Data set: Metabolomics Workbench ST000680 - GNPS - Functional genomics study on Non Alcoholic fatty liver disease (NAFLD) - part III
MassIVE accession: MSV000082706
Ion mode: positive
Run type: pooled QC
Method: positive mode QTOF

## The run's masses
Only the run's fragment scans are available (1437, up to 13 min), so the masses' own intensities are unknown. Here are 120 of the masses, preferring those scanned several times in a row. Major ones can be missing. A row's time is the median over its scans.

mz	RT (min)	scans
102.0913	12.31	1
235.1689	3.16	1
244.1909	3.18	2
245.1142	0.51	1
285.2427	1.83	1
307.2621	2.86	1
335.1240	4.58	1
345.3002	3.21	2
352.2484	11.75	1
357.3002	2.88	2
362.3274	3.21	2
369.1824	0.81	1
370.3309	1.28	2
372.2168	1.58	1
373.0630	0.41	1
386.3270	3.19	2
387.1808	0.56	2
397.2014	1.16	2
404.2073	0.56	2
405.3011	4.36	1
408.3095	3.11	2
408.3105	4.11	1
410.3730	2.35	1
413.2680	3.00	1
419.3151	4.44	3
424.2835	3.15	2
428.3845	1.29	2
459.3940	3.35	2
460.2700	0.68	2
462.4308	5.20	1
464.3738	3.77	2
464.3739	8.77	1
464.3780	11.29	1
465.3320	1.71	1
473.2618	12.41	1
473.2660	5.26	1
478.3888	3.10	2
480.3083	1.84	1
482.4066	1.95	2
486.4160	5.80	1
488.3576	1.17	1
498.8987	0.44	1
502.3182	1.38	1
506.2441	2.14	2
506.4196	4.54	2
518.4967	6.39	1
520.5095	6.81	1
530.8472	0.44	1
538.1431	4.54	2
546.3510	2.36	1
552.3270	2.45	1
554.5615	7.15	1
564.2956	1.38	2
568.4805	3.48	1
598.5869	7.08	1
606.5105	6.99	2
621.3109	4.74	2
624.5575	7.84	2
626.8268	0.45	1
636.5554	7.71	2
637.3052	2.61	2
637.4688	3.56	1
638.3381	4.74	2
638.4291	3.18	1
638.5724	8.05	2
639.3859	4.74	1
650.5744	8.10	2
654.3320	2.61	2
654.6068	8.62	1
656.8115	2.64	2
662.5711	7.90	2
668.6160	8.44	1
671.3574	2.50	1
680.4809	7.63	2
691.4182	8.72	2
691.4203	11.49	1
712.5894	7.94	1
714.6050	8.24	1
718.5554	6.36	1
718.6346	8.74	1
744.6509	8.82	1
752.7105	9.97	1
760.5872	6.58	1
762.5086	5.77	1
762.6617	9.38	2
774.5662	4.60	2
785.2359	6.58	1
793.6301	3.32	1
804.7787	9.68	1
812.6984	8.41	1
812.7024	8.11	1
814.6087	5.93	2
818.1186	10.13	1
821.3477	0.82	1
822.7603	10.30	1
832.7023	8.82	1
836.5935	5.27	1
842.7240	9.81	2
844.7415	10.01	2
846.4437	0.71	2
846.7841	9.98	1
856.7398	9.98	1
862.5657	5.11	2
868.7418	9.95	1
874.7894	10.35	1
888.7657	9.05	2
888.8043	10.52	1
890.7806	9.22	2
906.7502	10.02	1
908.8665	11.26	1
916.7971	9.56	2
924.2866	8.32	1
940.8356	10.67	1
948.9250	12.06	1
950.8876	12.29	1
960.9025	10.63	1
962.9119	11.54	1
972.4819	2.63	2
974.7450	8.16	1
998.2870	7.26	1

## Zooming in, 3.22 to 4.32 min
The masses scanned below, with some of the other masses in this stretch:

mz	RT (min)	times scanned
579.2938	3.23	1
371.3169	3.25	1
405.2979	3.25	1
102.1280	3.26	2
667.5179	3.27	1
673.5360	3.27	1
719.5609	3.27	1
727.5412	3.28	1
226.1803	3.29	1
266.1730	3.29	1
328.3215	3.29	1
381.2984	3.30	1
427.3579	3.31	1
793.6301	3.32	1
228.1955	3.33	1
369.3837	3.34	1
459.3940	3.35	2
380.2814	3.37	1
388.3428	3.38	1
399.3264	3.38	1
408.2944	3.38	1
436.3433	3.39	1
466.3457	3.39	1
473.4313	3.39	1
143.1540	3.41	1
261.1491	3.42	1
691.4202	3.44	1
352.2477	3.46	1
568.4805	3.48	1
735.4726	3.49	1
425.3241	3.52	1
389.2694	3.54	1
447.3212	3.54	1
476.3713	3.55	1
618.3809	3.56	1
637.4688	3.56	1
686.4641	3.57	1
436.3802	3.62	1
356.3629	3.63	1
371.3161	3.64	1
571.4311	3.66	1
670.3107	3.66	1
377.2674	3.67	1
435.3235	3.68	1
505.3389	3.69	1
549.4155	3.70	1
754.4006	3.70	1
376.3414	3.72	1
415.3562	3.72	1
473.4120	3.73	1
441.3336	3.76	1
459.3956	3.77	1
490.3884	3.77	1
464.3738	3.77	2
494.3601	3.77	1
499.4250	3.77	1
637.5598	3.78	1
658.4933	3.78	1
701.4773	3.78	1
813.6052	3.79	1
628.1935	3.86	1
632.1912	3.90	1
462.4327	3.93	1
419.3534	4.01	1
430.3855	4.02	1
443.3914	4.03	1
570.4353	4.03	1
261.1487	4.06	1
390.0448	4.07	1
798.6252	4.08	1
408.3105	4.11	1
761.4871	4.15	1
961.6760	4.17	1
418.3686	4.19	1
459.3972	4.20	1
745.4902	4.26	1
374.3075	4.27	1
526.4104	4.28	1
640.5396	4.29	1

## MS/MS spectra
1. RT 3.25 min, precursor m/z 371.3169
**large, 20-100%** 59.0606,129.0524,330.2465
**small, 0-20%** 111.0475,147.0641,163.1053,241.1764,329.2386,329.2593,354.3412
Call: Best ion formula, uncertain: C22H43O4+.

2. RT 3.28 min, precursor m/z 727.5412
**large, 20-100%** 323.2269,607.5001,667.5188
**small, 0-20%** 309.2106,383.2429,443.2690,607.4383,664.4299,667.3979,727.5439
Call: Precursor loses C2H4O2 to 667.5188. Candidate ion formulas, none certain: C40H76N2O7P+, score 0.12.

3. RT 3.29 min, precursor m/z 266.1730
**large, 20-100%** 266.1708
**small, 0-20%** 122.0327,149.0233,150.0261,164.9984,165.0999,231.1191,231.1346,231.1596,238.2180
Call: Composition C13H25NNaO3+; not identified further. This ion alone may not settle the call.

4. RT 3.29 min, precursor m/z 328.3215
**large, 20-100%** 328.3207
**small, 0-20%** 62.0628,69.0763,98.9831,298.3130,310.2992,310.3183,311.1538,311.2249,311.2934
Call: Composition C20H42NO2+; not identified further.

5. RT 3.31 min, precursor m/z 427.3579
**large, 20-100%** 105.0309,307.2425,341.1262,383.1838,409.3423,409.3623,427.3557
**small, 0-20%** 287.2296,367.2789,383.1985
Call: Best ion formula, uncertain: C29H47O2+.

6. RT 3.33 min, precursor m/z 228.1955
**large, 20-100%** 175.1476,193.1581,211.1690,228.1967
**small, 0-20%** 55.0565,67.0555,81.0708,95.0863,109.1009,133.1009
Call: Composition C13H26NO2+; not identified further.
Annotated peaks: 81.0708: C6H9+; 95.0863: C7H11+; 109.1009: C8H13+; 133.1009: C10H13+; 175.1476: C13H19+ (loss of 2 H2O + NH3); 193.1581: C13H21O+ (loss of H2O + NH3); 211.1690: C13H23O2+ (loss of NH3); 228.1967: precursor

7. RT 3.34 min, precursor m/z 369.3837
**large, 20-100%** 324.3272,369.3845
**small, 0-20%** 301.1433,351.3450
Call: Candidate ion formulas, none certain: C23H49N2O+, score 0.44.

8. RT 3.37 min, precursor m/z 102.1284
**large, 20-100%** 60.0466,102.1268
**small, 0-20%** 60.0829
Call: Best ion formula, uncertain: C6H16N+.

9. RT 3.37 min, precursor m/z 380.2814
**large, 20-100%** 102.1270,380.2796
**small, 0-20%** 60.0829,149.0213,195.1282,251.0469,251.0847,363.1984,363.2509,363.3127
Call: Low-mass fragments fit 102.1270 C6H16N+. Candidate ion formulas, none certain: C22H38NO4+, score 0.34.

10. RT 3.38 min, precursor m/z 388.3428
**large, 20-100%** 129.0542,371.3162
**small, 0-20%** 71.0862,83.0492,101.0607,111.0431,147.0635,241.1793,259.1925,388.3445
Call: [M+NH4]+ of C22H42O4, probably Di(2-ethylhexyl) adipate, CCCCC(CC)COC(=O)CCCCC(=O)OCC(CC)CCCC. Class: Fatty Acyls.
Annotated peaks: 101.0607: C5H9O2+; 111.0431: C6H7O2+; 129.0542: C6H9O3+; 371.3162: C22H43O4+ (loss of NH3); 388.3445: precursor
Chance of each structure for C22H42O4 [M+NH4]+: Di(2-ethylhexyl) adipate, CCCCC(CC)COC(=O)CCCCC(=O)OCC(CC)CCCC, p=0.85; Dioctyl adipate, CCCCCCCCOC(=O)CCCCC(=O)OCCCCCCCC, p=0.07; something else, p=0.08

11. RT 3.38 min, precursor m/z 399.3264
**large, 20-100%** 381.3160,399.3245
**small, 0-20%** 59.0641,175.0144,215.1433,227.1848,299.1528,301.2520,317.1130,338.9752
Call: Best ion formula, uncertain: C27H43O2+.
Annotated peaks: 215.1433: C15H19O+; 301.2520: C21H33O+ (loss of C6H10O); 381.3160: C27H41O+ (loss of H2O); 399.3245: precursor
Chance of each structure: CC(C)C(O)CCC(C)C1CC(=O)C2=C3CCC4CC(O)CCC4(C)C3CCC21C as [M+H-H2O]+, p=0.10; CC(C)CCCC(C)C1CCC2C3=CC=C4CC(O)C5OC5C4(C)C3CCC21C as [M+H]+, p=0.09; 7alpha,24-dihydroxycholest-4-en-3-one, CC(C)C(O)CCC(C)C1CCC2C3C(O)CC4=CC(=O)CCC4(C)C3CCC12C as [M+H-H2O]+, p=0.05; CC(C)CCCC(C)C1CCC2C3C=CC4=CC(=O)CC(O)C4(C)C3CCC12C as [M+H]+, p=0.03; something else, p=0.73

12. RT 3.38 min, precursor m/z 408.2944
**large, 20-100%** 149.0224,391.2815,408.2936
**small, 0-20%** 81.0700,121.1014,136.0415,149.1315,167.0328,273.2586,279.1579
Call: Best ion formula, uncertain: C24H42NO2S+.

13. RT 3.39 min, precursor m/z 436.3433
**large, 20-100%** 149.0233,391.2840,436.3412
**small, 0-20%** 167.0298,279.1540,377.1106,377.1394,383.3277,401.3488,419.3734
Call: C26H46NO4+; most likely C26H42O4 as [M+NH4]+. No structure assigned. This scan alone may not settle the call.
Annotated peaks: 149.0233: C8H5O3+; 391.2840: C24H39O4+ (loss of C2H7N); 436.3412: precursor

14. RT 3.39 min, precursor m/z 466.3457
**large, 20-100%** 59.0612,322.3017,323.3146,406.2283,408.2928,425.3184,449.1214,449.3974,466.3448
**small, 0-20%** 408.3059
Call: Low-mass fragments fit 59.0612 C2H7N2+.

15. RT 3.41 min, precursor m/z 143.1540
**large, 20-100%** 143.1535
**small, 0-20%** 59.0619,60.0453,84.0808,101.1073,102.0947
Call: C8H19N2+; most likely C8H18N2 as [M+H]+. No structure assigned.
Annotated peaks: 84.0808: C5H10N+ (loss of C3H9N); 101.1073: C5H13N2+ (loss of C3H6); 143.1535: precursor
Chance of each structure for C8H18N2 [M+H]+: N,N'-di(propan-2-yl)ethene-1,2-diamine, CC(C)NC=CNC(C)C, p=0.06; N,N'-di(propan-2-yl)ethanimidamide, CC(=NC(C)C)NC(C)C, p=0.06; something else, p=0.88

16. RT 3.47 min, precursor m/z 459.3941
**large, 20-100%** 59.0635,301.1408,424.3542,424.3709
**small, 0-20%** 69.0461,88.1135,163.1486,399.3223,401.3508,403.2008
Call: Precursor loses H2O + NH3 to 424.3542. Low-mass fragments fit 163.1486 C12H19+.

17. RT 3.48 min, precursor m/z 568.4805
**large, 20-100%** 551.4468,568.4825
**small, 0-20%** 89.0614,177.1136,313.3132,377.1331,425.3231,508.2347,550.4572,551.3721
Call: Best ion formula, uncertain: C30H66NO8+. This scan alone may not settle the call.

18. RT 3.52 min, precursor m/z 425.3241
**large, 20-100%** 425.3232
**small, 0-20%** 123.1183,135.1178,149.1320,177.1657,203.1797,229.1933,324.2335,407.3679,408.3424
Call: Composition C23H46NaO5+; not identified further. This ion alone may not settle the call.

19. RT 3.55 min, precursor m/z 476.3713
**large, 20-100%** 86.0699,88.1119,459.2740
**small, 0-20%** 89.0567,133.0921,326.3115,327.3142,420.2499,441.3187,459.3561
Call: Low-mass fragments fit 88.1119 C5H14N+.

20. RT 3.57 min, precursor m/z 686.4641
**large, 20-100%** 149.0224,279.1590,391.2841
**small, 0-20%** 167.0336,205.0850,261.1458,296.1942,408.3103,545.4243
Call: Best ion formula, uncertain: C40H64NO8+. This ion alone may not settle the call.
Annotated peaks: 149.0224: C8H5O3+; 167.0336: C8H7O4+; 205.0850: C12H13O3+; 279.1590: C16H23O4+; 391.2841: C24H39O4+; 408.3103: C24H42NO4+; 545.4243: C37H55NO2+•

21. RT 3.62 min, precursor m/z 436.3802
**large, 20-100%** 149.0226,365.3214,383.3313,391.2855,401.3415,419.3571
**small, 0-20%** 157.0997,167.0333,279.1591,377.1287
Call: Composition C27H50NO3+; not identified further.
Annotated peaks: 365.3214: C27H41+; 383.3313: C27H43O+ (loss of 2 H2O + NH3); 401.3415: C27H45O2+ (loss of H2O + NH3)

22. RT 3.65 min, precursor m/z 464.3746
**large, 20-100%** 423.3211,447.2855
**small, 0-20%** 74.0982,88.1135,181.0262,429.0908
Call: Best ion formula, uncertain: C28H50NO4+. This scan alone may not settle the call. Some main peaks are unassigned, so the spectrum may be mixed.

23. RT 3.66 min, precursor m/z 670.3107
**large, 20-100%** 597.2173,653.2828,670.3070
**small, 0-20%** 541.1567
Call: Precursor loses NH3 to 653.2828. Candidate ion formulas, none certain: C36H43F3N3O6+, score 0.11.

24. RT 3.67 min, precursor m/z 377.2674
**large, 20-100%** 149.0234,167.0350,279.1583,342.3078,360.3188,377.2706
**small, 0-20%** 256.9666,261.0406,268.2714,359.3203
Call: C23H37O4+; most likely C23H36O4 as [M+H]+. No structure assigned.
Annotated peaks: 149.0234: C8H5O3+; 167.0350: C8H7O4+; 279.1583: C16H23O4+ (loss of C7H14); 377.2706: precursor
Chance of each structure for C23H36O4 [M+H]+: 2-O-heptan-2-yl 1-O-octyl benzene-1,2-dicarboxylate, CCCCCCCCOC(=O)c1ccccc1C(=O)OC(C)CCCCC, p=0.21; CCCCCCCCOC(=O)c1ccccc1C(=O)OC(C)CCC(C)C, p=0.10; CCCCCCCCOC(=O)c1ccccc1C(=O)OC(C(C)C)C(C)C, p=0.05; 2-pentadecoxycarbonylbenzoic acid, CCCCCCCCCCCCCCCOC(=O)c1ccccc1C(=O)O, p=0.05; something else, p=0.59

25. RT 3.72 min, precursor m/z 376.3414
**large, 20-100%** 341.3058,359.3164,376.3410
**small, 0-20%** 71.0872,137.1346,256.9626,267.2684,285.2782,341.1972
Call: C21H46NO4+; most likely C21H42O4 as [M+NH4]+. No structure assigned. Class: Glycerolipids.
Annotated peaks: 267.2684: C18H35O+; 285.2782: C18H37O2+ (loss of C3H9NO2); 341.3058: C21H41O3+ (loss of H2O + NH3); 359.3164: C21H43O4+ (loss of NH3); 376.3410: precursor

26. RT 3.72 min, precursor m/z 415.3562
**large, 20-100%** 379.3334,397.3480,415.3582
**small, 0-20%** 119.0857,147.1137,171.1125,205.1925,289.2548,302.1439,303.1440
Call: C28H47O2+; most likely C28H46O2 as [M+H]+. No structure assigned.
Annotated peaks: 119.0857: C9H11+; 379.3334: C28H43+ (loss of 2 H2O); 397.3480: C28H45O+ (loss of H2O); 415.3582: precursor

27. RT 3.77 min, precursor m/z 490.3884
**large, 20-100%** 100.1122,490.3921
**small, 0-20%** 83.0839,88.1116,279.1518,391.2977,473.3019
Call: Best ion formula, uncertain: C30H52NO4+. This scan alone may not settle the call.
Annotated peaks: 88.1116: C5H14N+; 100.1122: C6H14N+; 391.2977: C28H39O+; 490.3921: precursor
Chance of each structure for C30H51NO4 [M+H]+: CCCCCCNC(=O)CCC(C)C1CCC2C3C(O)CC4CC(O)CCC4(C)C3CC(=O)C12C (in silico), p=0.07; CC(CCC(=O)NC1CCCCC1)C1CCC2C3C(O)CC4CC(O)CCC4(C)C3CC(O)C12C, p=0.05; something else, p=0.88

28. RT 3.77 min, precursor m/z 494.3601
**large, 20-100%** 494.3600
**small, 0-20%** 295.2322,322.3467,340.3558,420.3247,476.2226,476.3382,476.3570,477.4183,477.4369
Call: A weak lead: LPE O-20:1, C25H52NO6P, [M+H]+. This scan alone may not settle the call.
Annotated peaks: 322.3467: C22H44N+; 340.3558: C22H46NO+; 420.3247: C22H47NO4P+ (loss of C3H6O2); 494.3600: precursor

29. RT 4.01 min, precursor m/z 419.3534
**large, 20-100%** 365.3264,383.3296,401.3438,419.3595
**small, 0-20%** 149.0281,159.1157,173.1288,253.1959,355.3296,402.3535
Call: C27H47O3+; most likely C27H46O3 as [M+H]+. No structure assigned. Class: Steroids and steroid derivatives. This scan alone may not settle the call.
Annotated peaks: 383.3296: C27H43O+ (loss of 2 H2O); 401.3438: C27H45O2+ (loss of H2O)
Chance of each structure for C27H46O3 [M+H]+: cholestan-6-oxo-3,5-diol (LMST01010126), CC(C)CCCC(C)C1CCC2C3CC(=O)C4(O)CC(O)CCC4(C)C3CCC12C, p=0.18; CC(C)CCCC(C)C1CCC2C3C(O)C4OC45CC(O)CCC5(C)C3CCC12C, p=0.08; CC(CCCC(C)(C)O)C1CCC2C(=CC=C3CC(O)C(C)C(O)C3)CCCC21C, p=0.03; something else, p=0.71

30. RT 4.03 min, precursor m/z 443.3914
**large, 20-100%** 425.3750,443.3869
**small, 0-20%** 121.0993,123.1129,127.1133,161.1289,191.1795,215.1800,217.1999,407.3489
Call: Composition C30H51O2+; not identified further.
Annotated peaks: 191.1795: C14H23+; 215.1800: C16H23+; 425.3750: C30H49O+ (loss of H2O); 443.3869: precursor
Chance of each structure for C30H52O3 [M+H-H2O]+: Panaxadiol, CC1(C)CCCC(C)(C2CCC3(C)C2C(O)CC2C4(C)CCC(O)C(C)(C)C4CCC23C)O1, p=0.14; something else, p=0.86

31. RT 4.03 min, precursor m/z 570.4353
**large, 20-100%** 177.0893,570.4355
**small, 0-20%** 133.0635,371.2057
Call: Candidate ion formulas, none certain: C30H61NNaO7+, score 0.15.

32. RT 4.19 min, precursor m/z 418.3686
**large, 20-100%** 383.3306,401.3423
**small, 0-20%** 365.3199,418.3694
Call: Composition C27H48NO2+; not identified further.
Annotated peaks: 365.3199: C27H41+ (loss of 2 H2O + NH3); 383.3306: C27H43O+ (loss of H2O + NH3); 401.3423: C27H45O2+ (loss of NH3); 418.3694: precursor

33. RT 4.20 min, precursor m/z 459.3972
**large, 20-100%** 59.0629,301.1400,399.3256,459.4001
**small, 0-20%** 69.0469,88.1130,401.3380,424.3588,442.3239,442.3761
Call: Precursor loses H2O + NH3 to 424.3588. Low-mass fragments fit 88.1130 C5H14N+.

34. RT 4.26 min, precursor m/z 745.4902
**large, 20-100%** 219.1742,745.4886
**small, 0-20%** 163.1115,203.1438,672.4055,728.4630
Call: [M+NH4]+ of C44H61N3O6; best candidate, uncertain: CC(C)(C)c1cc(Cn2c(=O)n(Cc3cc(C(C)(C)C)c(O)c(C(C)(C)C)c3)c(=O)n(Cc3cc(C(C)(C)C)c(O)c(C(C)(C)C)c3)c2=O)ccc1O.
Annotated peaks: 163.1115: C11H15O+; 219.1742: C15H23O+; 728.4630: C44H62N3O6+ (loss of NH3); 745.4886: precursor
Chance of each structure for C44H61N3O6 [M+NH4]+: CC(C)(C)c1cc(Cn2c(=O)n(Cc3cc(C(C)(C)C)c(O)c(C(C)(C)C)c3)c(=O)n(Cc3cc(C(C)(C)C)c(O)c(C(C)(C)C)c3)c2=O)ccc1O, p=0.67; something else, p=0.33

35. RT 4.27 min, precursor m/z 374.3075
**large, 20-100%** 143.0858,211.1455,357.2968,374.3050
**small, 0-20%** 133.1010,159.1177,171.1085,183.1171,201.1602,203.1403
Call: Best ion formula, uncertain: C24H40NO2+. This scan alone may not settle the call.

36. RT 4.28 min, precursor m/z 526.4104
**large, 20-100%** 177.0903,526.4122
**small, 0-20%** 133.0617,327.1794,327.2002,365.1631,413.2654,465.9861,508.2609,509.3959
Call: Candidate ion formulas, none certain: C30H56NO6+, score 0.21.

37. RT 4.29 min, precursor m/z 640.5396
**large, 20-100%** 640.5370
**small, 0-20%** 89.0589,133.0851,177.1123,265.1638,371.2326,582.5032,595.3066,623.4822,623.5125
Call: Best ion formula, uncertain: C34H74NO9+. This spectrum alone may not be enough to confirm it.
Annotated peaks: 265.1638: C12H25O6+; 623.5125: C34H71O9+ (loss of NH3); 640.5370: precursor
Chance of each structure for C34H70O9 [M+NH4]+: CCCCCCCCCCCCCCCCCCOCCOCCOCCOCCOCCOCCOCCOCCO, p=0.28; something else, p=0.72

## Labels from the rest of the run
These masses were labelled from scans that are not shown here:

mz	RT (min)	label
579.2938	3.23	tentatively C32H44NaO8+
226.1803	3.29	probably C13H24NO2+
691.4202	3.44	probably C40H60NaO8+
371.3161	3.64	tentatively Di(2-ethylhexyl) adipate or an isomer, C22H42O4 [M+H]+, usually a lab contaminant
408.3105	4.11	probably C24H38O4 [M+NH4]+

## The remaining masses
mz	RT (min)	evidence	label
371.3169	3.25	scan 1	tentatively C22H43O4+
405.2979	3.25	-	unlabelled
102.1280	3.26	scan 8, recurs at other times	tentatively C6H16N+ (perhaps background, or a peak's tail)
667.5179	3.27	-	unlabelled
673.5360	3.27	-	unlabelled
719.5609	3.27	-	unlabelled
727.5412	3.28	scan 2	unlabelled
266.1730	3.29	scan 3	probably C13H25NNaO3+
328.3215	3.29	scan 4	probably C20H42NO2+
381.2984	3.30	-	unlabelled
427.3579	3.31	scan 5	tentatively C29H47O2+
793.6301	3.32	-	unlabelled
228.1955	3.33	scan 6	C13H26NO2+
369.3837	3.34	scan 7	unlabelled
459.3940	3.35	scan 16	unlabelled
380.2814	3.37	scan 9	unlabelled
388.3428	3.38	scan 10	likely Di(2-ethylhexyl) adipate, C22H42O4 [M+NH4]+, usually a lab contaminant
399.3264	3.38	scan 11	tentatively C27H43O2+
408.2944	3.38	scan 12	tentatively C24H42NO2S+
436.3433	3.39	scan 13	probably C26H42O4 [M+NH4]+
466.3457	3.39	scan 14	unlabelled
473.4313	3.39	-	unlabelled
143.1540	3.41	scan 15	probably C8H18N2 [M+H]+
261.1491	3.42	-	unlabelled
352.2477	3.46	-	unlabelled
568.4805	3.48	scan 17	tentatively C30H66NO8+
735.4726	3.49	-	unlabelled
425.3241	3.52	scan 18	probably C23H46NaO5+
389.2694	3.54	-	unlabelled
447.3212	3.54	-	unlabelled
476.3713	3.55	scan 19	unlabelled
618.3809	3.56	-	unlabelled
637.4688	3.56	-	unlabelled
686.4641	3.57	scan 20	tentatively C40H64NO8+
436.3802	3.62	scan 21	C27H50NO3+
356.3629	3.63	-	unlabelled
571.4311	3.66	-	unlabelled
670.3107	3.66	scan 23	unlabelled
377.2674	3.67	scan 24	probably C23H36O4 [M+H]+
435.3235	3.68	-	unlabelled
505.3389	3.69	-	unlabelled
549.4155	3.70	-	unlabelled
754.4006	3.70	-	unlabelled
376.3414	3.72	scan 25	probably C21H42O4 [M+NH4]+
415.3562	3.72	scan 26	probably C28H46O2 [M+H]+
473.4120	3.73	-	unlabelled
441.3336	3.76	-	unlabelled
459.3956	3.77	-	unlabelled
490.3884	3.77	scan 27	tentatively C30H52NO4+
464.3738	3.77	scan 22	tentatively C28H50NO4+ (the spectrum may be mixed)
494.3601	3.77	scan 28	tentatively LPE O-20:1, C25H52NO6P [M+H]+
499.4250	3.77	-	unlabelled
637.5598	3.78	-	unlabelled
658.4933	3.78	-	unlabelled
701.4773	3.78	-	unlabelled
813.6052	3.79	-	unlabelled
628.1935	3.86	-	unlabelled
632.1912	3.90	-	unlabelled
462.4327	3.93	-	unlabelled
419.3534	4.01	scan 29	probably C27H46O3 [M+H]+
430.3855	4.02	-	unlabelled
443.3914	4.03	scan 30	C30H51O2+
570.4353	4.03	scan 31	unlabelled
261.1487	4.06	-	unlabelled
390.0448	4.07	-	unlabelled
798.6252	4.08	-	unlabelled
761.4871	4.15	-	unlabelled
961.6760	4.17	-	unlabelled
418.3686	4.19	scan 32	C27H48NO2+
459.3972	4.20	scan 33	unlabelled
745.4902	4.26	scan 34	tentatively CC(C)(C)c1cc(Cn2c(=O)n(Cc3cc(C(C)(C)C)c(O)c(C(C)(C)C)c3)c(=O)n(Cc3cc(C(C)(C)C)c(O)c(C(C)(C)C)c3)c2=O)ccc1O, C44H61N3O6 [M+NH4]+, usually a lab contaminant
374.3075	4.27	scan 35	tentatively C24H40NO2+
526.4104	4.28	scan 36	unlabelled
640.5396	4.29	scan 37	tentatively C34H74NO9+